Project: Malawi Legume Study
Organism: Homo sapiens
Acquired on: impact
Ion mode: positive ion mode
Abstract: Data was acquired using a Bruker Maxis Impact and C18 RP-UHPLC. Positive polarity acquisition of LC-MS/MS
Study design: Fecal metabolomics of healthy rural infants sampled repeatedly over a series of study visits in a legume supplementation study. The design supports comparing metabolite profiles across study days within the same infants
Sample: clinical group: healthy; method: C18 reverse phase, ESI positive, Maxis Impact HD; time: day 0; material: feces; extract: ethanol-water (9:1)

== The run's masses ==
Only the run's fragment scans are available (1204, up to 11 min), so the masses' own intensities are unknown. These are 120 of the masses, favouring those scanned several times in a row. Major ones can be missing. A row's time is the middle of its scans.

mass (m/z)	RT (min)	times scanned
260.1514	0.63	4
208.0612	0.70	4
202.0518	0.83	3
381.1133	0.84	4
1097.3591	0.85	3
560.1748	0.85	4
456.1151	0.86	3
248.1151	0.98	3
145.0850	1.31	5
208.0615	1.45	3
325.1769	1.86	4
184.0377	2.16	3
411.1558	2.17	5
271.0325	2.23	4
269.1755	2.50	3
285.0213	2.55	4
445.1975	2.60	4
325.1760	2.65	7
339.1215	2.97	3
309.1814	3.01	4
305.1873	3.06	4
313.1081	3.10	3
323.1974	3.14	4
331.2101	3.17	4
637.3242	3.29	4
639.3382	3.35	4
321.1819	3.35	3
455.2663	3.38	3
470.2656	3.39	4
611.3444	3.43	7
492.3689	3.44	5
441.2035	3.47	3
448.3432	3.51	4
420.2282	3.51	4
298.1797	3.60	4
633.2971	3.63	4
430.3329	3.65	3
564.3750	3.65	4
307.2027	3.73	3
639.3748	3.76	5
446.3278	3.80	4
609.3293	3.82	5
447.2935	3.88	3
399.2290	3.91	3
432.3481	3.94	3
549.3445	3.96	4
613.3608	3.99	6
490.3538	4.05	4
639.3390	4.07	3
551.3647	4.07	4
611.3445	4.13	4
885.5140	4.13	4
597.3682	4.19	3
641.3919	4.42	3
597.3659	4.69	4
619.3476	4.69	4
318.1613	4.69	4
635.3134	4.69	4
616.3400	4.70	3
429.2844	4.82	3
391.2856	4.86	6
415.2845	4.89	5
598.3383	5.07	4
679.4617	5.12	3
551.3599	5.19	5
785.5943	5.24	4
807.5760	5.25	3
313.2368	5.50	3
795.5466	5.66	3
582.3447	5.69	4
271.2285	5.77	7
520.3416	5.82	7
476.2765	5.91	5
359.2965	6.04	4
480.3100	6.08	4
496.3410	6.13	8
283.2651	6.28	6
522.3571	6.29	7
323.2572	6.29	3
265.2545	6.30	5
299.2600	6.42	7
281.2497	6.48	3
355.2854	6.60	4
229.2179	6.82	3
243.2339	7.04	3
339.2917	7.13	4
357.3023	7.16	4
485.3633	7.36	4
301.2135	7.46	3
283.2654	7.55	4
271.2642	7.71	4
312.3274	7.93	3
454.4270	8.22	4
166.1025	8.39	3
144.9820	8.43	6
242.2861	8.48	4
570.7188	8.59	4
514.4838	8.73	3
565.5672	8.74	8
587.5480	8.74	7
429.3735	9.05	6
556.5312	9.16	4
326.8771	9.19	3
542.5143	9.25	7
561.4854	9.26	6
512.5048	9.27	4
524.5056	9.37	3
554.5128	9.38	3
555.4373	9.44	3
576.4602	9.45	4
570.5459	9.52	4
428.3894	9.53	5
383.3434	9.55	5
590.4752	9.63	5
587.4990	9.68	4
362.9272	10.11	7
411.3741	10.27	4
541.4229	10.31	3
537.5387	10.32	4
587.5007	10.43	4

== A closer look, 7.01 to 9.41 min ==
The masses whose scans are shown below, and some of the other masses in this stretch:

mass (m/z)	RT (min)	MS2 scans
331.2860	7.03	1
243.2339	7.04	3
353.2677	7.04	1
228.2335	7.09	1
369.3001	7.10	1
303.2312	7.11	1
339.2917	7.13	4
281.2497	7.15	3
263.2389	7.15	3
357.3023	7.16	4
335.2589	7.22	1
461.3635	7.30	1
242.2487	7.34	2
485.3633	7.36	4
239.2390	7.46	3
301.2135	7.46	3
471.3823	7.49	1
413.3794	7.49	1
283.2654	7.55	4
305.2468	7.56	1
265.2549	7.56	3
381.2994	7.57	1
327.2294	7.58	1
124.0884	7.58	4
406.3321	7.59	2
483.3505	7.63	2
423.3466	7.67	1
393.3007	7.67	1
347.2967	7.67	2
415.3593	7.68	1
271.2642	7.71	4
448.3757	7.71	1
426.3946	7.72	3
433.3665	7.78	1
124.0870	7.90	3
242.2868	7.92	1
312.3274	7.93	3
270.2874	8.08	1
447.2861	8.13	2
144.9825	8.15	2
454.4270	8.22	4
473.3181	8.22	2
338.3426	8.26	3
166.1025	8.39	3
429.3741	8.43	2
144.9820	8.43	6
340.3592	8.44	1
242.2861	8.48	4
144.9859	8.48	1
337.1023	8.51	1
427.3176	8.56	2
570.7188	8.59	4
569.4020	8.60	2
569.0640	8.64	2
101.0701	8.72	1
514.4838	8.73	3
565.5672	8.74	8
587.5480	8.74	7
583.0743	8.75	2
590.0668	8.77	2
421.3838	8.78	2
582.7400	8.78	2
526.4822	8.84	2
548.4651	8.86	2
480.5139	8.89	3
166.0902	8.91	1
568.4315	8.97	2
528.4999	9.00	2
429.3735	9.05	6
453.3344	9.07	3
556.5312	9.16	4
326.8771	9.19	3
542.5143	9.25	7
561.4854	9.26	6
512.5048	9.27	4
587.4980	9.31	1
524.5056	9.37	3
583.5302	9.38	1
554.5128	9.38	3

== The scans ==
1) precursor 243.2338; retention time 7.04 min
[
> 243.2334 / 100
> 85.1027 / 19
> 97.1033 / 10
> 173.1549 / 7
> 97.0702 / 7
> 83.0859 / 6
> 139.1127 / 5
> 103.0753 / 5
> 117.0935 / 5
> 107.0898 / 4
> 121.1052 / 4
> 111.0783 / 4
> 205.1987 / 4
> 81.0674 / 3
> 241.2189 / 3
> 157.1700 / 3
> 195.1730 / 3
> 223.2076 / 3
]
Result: Ion formula probably C15H31O2+.

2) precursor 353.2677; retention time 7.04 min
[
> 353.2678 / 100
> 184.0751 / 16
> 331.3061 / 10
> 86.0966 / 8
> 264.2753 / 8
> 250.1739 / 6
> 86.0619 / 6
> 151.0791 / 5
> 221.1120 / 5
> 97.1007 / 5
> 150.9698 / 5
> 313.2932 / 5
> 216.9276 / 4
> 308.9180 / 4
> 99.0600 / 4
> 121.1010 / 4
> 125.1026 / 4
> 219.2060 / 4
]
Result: Low-mass fragments fit 121.1010 C9H13+, 97.1007 C7H13+, 86.0966 C5H12N+. No formula scored well. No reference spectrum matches.

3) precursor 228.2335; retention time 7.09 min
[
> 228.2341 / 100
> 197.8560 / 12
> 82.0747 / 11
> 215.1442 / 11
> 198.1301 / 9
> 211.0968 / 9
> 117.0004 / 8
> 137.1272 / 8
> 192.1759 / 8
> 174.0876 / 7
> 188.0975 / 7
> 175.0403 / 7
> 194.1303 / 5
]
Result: Ion formula probably C14H30NO+. This scan alone may not settle the call.

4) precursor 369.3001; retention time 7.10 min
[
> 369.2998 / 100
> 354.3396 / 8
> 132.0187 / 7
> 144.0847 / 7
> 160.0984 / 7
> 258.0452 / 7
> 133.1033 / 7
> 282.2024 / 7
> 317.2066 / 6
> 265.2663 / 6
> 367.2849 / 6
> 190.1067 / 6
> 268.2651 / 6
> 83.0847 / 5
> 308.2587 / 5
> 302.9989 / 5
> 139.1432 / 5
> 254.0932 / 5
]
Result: Ion formula probably C22H41O4+. This scan alone may not settle the call.

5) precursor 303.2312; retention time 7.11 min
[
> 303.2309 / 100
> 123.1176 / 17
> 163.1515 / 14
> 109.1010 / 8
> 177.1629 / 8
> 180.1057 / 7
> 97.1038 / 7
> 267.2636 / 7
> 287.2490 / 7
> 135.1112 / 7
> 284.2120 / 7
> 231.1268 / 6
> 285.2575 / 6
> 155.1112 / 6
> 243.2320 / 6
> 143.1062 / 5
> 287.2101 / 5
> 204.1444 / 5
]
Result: Ion formula C18H32NaO2+; adduct and structure open. This ion alone may not settle the call.

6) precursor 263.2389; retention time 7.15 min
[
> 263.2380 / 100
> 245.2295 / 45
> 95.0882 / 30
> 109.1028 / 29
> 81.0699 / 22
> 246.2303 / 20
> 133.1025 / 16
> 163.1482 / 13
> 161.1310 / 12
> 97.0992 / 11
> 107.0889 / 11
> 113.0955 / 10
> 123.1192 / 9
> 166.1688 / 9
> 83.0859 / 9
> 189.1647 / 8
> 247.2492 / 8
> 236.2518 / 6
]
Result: Ion formula C18H31O+; adduct and structure open. This scan alone may not settle the call.

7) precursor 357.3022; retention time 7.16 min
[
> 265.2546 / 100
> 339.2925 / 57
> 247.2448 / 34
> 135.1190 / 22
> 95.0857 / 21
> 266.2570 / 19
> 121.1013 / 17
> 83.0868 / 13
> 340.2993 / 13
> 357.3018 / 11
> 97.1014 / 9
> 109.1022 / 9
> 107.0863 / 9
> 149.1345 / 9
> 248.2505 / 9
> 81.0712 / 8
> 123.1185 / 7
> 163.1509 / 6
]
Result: C21H40O4, seen as [M+H]+: MG 18:1. Class: monoacylglycerol.
Peaks:
81.0712 C6H9+
83.0868 C6H11+
95.0857 C7H11+
97.1014 C7H13+
107.0863 C8H11+
109.1022 C8H13+
121.1013 C9H13+
265.2546 C18H33O+
357.3018 C21H41O4+ (precursor)

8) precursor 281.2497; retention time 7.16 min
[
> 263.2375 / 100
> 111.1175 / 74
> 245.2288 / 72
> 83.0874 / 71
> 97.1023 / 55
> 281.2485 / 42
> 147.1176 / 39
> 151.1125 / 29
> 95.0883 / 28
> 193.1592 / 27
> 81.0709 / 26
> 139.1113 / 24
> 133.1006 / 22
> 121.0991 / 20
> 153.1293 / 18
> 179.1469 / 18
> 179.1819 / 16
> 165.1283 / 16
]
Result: A weak lead: FA 18:2, C18H32O2, [M+H]+. Confidence 0.54.
Peaks:
81.0709 C6H9+
97.1023 C7H13+
111.1175 C8H15+
133.1006 C10H13+
139.1113 C9H15O+
147.1176 C11H15+
151.1125 C10H15O+
165.1283 C11H17O+
193.1592 C13H21O+
263.2375 C18H31O+
281.2485 C18H33O2+ (precursor)

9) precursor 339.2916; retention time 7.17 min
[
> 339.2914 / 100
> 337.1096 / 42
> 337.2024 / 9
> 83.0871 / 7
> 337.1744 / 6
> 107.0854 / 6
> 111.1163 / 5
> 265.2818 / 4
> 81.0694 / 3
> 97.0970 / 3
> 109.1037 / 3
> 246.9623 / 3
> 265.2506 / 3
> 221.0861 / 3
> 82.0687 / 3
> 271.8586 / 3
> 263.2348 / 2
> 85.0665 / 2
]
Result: Ion formula C21H39O3+; adduct and structure open. This scan alone may not settle the call.

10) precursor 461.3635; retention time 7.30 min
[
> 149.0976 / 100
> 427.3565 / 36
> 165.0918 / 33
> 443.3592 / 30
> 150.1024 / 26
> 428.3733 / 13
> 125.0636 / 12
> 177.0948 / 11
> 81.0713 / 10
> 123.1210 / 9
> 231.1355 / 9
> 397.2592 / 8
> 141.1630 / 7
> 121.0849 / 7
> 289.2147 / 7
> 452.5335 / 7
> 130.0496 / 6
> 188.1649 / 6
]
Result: Ion formula probably C29H49O4+. This ion alone may not settle the call.

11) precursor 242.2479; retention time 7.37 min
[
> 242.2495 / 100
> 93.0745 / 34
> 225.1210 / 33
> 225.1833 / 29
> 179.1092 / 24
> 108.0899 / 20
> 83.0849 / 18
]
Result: Ion formula probably C15H32NO+. This scan alone may not settle the call.

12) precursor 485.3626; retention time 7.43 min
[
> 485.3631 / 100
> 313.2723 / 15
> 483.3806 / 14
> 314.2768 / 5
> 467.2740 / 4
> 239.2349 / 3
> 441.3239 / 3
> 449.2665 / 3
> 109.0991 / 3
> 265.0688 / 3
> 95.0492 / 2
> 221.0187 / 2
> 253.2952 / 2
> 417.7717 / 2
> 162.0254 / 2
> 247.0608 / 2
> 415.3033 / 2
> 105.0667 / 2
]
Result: Ion formula probably C31H49O4+. This scan alone may not settle the call.

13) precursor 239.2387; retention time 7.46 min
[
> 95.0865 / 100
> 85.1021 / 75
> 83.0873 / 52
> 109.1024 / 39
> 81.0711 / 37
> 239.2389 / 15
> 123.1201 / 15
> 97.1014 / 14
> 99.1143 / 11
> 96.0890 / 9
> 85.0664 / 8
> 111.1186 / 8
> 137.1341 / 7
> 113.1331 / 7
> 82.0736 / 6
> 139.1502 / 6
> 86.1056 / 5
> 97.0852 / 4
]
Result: Likely formula C16H32O2 ([M+H-H2O]+, ion C16H31O+). This scan alone may not settle the call. Confidence 0.81.
Ranked candidates for C16H32O2 [M+H-H2O]+:
Palmitic acid, CCCCCCCCCCCCCCCC(=O)O: 0.38
2,3-dimethyltetradecanoic acid, CCCCCCCCCCCC(C)C(C)C(=O)O: 0.03
none of these: 0.59
Peaks:
81.0711 C6H9+
85.1021 C6H13+
95.0865 C7H11+
97.1014 C7H13+
109.1024 C8H13+
113.1331 C8H17+
239.2389 C16H31O+ (precursor)

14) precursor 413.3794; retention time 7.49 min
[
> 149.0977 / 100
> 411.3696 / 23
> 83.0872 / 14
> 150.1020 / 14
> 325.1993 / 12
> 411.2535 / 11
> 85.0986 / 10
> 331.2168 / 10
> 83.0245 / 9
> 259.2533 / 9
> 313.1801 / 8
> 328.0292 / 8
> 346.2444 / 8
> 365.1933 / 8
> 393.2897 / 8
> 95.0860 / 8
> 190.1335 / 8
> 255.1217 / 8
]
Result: Ion formula probably C29H49O+. Some main peaks are unassigned, so the spectrum may be mixed.

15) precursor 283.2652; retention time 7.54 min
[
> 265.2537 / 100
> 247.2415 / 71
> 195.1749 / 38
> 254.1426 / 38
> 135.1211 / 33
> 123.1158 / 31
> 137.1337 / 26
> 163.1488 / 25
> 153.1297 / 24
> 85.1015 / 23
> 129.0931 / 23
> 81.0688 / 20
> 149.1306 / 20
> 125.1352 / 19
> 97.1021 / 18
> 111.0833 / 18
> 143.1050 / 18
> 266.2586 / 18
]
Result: Ion formula C18H35O2+; adduct and structure open. Confidence 0.97.
Peaks:
81.0688 C6H9+
85.1015 C6H13+
97.1021 C7H13+
123.1158 C9H15+
137.1337 C10H17+
195.1749 C13H23O+
247.2415 C18H31+
265.2537 C18H33O+

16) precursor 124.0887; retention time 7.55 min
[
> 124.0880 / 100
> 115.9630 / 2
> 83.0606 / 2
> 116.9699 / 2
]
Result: Ion formula probably C6H10N3+.

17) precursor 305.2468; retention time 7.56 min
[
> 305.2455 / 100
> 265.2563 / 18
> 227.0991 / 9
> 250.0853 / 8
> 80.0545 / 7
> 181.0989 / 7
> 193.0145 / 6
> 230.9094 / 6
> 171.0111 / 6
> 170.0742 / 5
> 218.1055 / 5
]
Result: Ion formula probably C20H33O2+. This scan alone may not settle the call.

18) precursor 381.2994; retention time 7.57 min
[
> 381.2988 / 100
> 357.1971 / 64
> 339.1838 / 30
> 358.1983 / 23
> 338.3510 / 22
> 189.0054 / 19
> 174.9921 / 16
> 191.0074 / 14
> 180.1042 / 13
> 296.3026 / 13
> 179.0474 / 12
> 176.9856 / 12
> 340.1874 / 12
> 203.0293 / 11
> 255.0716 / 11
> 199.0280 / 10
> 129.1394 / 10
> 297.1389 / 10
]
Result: Ion formula probably C23H41O4+. This scan alone may not settle the call. Some main peaks are unassigned, so the spectrum may be mixed.

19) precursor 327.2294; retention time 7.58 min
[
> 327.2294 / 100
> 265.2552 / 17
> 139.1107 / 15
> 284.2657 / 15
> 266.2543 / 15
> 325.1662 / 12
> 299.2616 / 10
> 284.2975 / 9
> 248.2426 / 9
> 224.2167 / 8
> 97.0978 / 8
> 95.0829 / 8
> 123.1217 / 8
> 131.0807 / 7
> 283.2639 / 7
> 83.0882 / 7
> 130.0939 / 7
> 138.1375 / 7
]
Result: Ion formula probably C20H32NaO2+. This ion alone may not settle the call.

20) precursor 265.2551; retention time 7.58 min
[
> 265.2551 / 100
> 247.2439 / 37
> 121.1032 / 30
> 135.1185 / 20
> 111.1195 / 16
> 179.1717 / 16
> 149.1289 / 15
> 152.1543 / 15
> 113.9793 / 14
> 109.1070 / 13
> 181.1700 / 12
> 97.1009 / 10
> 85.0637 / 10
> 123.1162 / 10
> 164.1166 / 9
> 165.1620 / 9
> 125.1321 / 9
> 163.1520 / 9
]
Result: Ion formula C18H33O+; adduct and structure open. This scan alone may not settle the call.

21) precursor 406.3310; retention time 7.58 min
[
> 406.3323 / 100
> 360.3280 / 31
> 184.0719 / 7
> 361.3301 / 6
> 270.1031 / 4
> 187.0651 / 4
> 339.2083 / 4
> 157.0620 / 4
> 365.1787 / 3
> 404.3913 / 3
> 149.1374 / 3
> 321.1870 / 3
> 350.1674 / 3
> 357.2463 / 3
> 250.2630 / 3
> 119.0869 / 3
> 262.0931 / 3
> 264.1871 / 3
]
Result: Ion formula probably C25H44NO3+.

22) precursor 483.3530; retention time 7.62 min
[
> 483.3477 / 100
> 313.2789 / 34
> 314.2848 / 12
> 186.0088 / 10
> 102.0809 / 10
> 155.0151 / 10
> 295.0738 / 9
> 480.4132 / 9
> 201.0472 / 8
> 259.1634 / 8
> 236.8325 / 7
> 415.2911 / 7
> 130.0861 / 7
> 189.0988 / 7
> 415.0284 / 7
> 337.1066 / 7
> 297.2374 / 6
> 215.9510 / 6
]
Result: Precursor loses C5H8 to 415.2911. No formula scored well. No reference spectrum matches.

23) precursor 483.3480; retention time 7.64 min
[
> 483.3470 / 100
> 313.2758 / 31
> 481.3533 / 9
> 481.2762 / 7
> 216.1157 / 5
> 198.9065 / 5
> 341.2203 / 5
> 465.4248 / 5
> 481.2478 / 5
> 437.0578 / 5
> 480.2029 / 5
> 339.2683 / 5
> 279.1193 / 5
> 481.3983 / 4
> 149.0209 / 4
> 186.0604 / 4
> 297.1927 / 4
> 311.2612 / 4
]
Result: Ion formula probably C31H47O4+.

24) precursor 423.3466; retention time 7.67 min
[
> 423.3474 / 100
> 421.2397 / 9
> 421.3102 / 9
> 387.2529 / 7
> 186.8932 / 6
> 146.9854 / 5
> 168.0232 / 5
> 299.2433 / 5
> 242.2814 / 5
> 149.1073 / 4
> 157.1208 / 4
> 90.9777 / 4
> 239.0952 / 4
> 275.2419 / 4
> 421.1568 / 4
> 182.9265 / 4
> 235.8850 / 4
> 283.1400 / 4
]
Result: Ion formula probably C24H48NaO4+. This ion alone may not settle the call.

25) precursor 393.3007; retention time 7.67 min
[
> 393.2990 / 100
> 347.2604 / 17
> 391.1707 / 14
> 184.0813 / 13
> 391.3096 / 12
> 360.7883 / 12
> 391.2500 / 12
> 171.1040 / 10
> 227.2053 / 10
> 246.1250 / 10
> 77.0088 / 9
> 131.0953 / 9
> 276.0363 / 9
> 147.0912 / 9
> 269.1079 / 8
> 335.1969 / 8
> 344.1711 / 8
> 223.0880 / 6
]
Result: Ion formula probably C24H41O4+. This scan alone may not settle the call.

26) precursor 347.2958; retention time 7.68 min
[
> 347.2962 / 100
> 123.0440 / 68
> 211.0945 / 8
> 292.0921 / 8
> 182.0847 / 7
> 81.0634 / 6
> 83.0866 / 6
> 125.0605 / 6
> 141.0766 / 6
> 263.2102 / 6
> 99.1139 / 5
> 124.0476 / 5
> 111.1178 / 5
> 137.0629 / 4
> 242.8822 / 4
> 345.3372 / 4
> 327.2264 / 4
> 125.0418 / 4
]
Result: Ion formula probably C23H39O2+. This scan alone may not settle the call. Confidence 0.75.
Ranked candidates for C23H38O2 [M+H]+:
4-[(Z)-heptadec-10-enyl]benzene-1,2-diol, CCCCCCC=CCCCCCCCCCc1ccc(O)c(O)c1: 0.10
5-(heptadec-12-enyl)resorcinol, CCCCC=CCCCCCCCCCCCc1cc(O)cc(O)c1: 0.04
5-[(Z)-heptadec-8-enyl]benzene-1,3-diol, CCCCCCCCC=CCCCCCCCc1cc(O)cc(O)c1: 0.04
none of these: 0.82
Peaks:
83.0866 C6H11+
111.1178 C8H15+
123.0440 C7H7O2+
125.0605 C7H9O2+
347.2962 C23H39O2+ (precursor)

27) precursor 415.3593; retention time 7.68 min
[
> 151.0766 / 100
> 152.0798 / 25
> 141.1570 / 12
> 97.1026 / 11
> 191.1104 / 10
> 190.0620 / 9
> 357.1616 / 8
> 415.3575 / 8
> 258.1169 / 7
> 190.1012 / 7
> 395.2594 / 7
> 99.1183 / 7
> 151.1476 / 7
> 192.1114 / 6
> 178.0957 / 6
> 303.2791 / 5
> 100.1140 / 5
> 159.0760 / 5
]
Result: Ion formula probably C28H47O2+. This scan alone may not settle the call. Confidence 0.69.
Ranked candidates for C28H46O2 [M+H]+:
CC(C)=CCCC(C)CCCC(C)CCCC1(C)CCc2cc(O)c(C)c(C)c2O1: 0.10
CC(=CCCC(C)CCCC1(C)CCc2cc(O)c(C)c(C)c2O1)CCCC(C)C: 0.06
dehydro-gamma-tocopherol, Cc1c(O)cc2c(c1C)OC(C)(CCCC(C)CCCC(C)CCCC(C)C)C=C2: 0.06
CC(=CCCC1(C)CCc2cc(O)c(C)c(C)c2O1)CCCC(C)CCCC(C)C: 0.05
CC(=CCCC(C)CCCC1(C)CCc2c(C)c(O)cc(C)c2O1)CCCC(C)C: 0.05
none of these: 0.68
Peaks:
151.0766 C9H11O2+
151.1476 C11H19+
415.3575 C28H47O2+ (precursor)

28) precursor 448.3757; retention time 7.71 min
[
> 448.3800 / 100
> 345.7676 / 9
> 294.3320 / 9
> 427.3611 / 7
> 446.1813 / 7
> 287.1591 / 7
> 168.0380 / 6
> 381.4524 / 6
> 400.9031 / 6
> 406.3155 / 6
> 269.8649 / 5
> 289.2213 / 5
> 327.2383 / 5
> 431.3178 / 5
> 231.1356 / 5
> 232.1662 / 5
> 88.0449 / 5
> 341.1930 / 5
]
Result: Ion formula probably C28H50NO3+. This scan alone may not settle the call.

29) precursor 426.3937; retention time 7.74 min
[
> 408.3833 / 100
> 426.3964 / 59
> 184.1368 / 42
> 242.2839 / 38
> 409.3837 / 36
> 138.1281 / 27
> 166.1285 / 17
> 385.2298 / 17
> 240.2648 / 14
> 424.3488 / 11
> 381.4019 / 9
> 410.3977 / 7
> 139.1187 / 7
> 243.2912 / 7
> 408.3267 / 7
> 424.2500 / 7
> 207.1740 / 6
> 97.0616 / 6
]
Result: Ion formula C26H52NO3+; adduct and structure open. This scan alone may not settle the call. Confidence 0.95.
Peaks:
138.1281 C9H16N+
207.1740 C14H23O+
242.2839 C16H36N+
408.3833 C26H50NO2+
426.3964 C26H52NO3+ (precursor)

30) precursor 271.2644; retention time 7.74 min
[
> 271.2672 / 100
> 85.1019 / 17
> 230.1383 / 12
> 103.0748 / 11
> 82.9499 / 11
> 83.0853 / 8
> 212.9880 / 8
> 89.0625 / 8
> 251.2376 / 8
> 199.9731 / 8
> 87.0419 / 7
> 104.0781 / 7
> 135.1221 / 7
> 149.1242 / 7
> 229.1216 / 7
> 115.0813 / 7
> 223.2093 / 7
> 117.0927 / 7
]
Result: Low-mass fragments fit 85.1019 C6H13+, 83.0853 C6H11+. No formula scored well. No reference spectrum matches.

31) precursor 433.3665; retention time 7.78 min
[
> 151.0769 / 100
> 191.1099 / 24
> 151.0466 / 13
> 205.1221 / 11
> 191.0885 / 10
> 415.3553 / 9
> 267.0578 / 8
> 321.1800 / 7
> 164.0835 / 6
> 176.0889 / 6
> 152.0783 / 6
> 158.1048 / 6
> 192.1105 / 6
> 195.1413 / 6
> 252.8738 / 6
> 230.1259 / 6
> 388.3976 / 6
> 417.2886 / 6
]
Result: Ion formula probably C28H49O3+. Some main peaks are unassigned, so the spectrum may be mixed.

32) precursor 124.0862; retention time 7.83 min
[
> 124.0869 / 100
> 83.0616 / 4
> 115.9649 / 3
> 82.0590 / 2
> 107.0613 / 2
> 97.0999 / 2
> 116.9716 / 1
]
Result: Ion formula C6H10N3+; adduct and structure open.

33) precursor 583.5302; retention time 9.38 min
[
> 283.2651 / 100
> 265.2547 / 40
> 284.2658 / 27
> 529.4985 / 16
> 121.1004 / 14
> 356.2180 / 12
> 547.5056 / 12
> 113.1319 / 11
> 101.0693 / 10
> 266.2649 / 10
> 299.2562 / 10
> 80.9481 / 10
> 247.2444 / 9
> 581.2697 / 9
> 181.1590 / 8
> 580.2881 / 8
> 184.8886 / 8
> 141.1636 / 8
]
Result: Ion formula C36H71O5+; adduct and structure open. Confidence 0.92.
Ranked candidates for C36H70O5 [M+H]+:
12-(12-hydroxyoctadecanoyloxy)octadecanoic acid, CCCCCCC(O)CCCCCCCCCCC(=O)OC(CCCCCC)CCCCCCCCCCC(=O)O: 0.19
12-(7-hydroxyoctadecanoyloxy)octadecanoic acid, CCCCCCCCCCCC(O)CCCCCC(=O)OC(CCCCCC)CCCCCCCCCCC(=O)O: 0.08
2-(2-hexadecanoyloxyethoxy)ethyl hexadecanoate, CCCCCCCCCCCCCCCC(=O)OCCOCCOC(=O)CCCCCCCCCCCCCCC: 0.05
none of these: 0.68
Peaks:
113.1319 C8H17+
121.1004 C9H13+
141.1636 C10H21+
181.1590 C12H21O+
265.2547 C18H33O+
283.2651 C18H35O2+
299.2562 C18H35O3+
529.4985 C36H65O2+
547.5056 C36H67O3+

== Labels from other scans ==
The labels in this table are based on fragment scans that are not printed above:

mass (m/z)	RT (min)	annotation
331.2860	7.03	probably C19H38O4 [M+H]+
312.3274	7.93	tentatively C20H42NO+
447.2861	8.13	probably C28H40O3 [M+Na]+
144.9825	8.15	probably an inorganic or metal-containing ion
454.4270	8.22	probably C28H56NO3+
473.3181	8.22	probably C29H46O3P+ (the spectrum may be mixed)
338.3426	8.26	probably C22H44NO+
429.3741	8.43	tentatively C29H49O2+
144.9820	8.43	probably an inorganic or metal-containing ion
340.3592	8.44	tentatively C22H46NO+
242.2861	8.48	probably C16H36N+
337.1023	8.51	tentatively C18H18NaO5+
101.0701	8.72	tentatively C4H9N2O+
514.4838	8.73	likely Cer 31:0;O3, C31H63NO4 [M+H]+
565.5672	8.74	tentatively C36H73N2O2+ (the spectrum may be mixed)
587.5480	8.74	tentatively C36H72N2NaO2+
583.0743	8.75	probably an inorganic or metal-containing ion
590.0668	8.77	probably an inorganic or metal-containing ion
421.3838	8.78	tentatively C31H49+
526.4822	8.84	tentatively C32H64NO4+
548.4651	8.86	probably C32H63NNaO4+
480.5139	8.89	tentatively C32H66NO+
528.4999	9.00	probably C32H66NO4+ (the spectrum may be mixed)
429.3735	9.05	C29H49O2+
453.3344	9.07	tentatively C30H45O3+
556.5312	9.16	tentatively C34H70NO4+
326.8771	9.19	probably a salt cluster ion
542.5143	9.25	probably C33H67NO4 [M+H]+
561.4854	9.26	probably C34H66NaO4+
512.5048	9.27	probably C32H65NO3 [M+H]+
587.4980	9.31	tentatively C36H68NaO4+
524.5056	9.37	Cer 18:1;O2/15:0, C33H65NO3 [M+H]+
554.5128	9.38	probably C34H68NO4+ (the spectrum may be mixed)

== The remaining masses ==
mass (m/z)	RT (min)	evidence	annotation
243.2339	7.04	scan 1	tentatively C15H31O2+
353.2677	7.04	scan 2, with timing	probably [M+Na]+ of the molecule that gives 331.2860 (C19H38O4)
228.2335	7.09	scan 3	tentatively C14H30NO+
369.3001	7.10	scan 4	tentatively C22H41O4+
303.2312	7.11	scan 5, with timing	probably [M+Na]+ of the molecule that gives 281.2497 (tentatively FA 18:2)
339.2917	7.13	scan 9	probably C21H39O3+
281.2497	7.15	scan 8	tentatively FA 18:2, C18H32O2 [M+H]+
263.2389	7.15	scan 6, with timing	probably [M+H-H2O]+ of the molecule that gives 281.2497 (tentatively FA 18:2)
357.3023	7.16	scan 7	putatively MG 18:1, C21H40O4 [M+H]+
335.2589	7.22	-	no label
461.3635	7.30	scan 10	tentatively C29H49O4+
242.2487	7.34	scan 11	tentatively C15H32NO+
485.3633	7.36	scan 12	tentatively C31H49O4+
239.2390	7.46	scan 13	probably C16H32O2 [M+H-H2O]+
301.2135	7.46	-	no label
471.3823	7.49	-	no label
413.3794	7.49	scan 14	tentatively C29H49O+ (the spectrum may be mixed)
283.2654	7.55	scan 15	C18H35O2+
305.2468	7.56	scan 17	tentatively C20H33O2+
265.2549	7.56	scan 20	probably C18H33O+
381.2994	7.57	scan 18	tentatively C23H41O4+ (the spectrum may be mixed)
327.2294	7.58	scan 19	tentatively C20H32NaO2+
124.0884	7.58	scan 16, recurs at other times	tentatively C6H10N3+ (perhaps background, or a peak's tail)
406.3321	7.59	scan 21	tentatively C25H44NO3+
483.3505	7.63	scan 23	tentatively C31H47O4+
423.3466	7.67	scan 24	tentatively C24H48NaO4+
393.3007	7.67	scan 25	tentatively C24H41O4+
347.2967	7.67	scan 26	tentatively C23H39O2+
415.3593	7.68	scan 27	tentatively C28H47O2+
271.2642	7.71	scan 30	no label
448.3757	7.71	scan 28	tentatively C28H50NO3+
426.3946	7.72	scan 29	probably C26H52NO3+
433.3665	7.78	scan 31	tentatively C28H49O3+ (the spectrum may be mixed)
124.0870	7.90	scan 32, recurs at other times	probably C6H10N3+ (perhaps background, or a peak's tail)
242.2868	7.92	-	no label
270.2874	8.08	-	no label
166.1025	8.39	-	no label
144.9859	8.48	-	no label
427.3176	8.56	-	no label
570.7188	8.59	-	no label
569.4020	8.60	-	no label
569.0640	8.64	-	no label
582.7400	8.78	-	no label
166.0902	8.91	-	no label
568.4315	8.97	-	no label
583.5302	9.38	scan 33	C36H71O5+

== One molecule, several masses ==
- At 7.03 min, 2 masses probably come from one molecule, C19H38O4: 331.2860 [M+H]+ and 353.2677 [M+Na]+.
- At 7.15 min, 3 masses probably come from one molecule, tentatively FA 18:2 (C18H32O2): 281.2497 [M+H]+, 303.2312 [M+Na]+ and 263.2389 [M+H-H2O]+.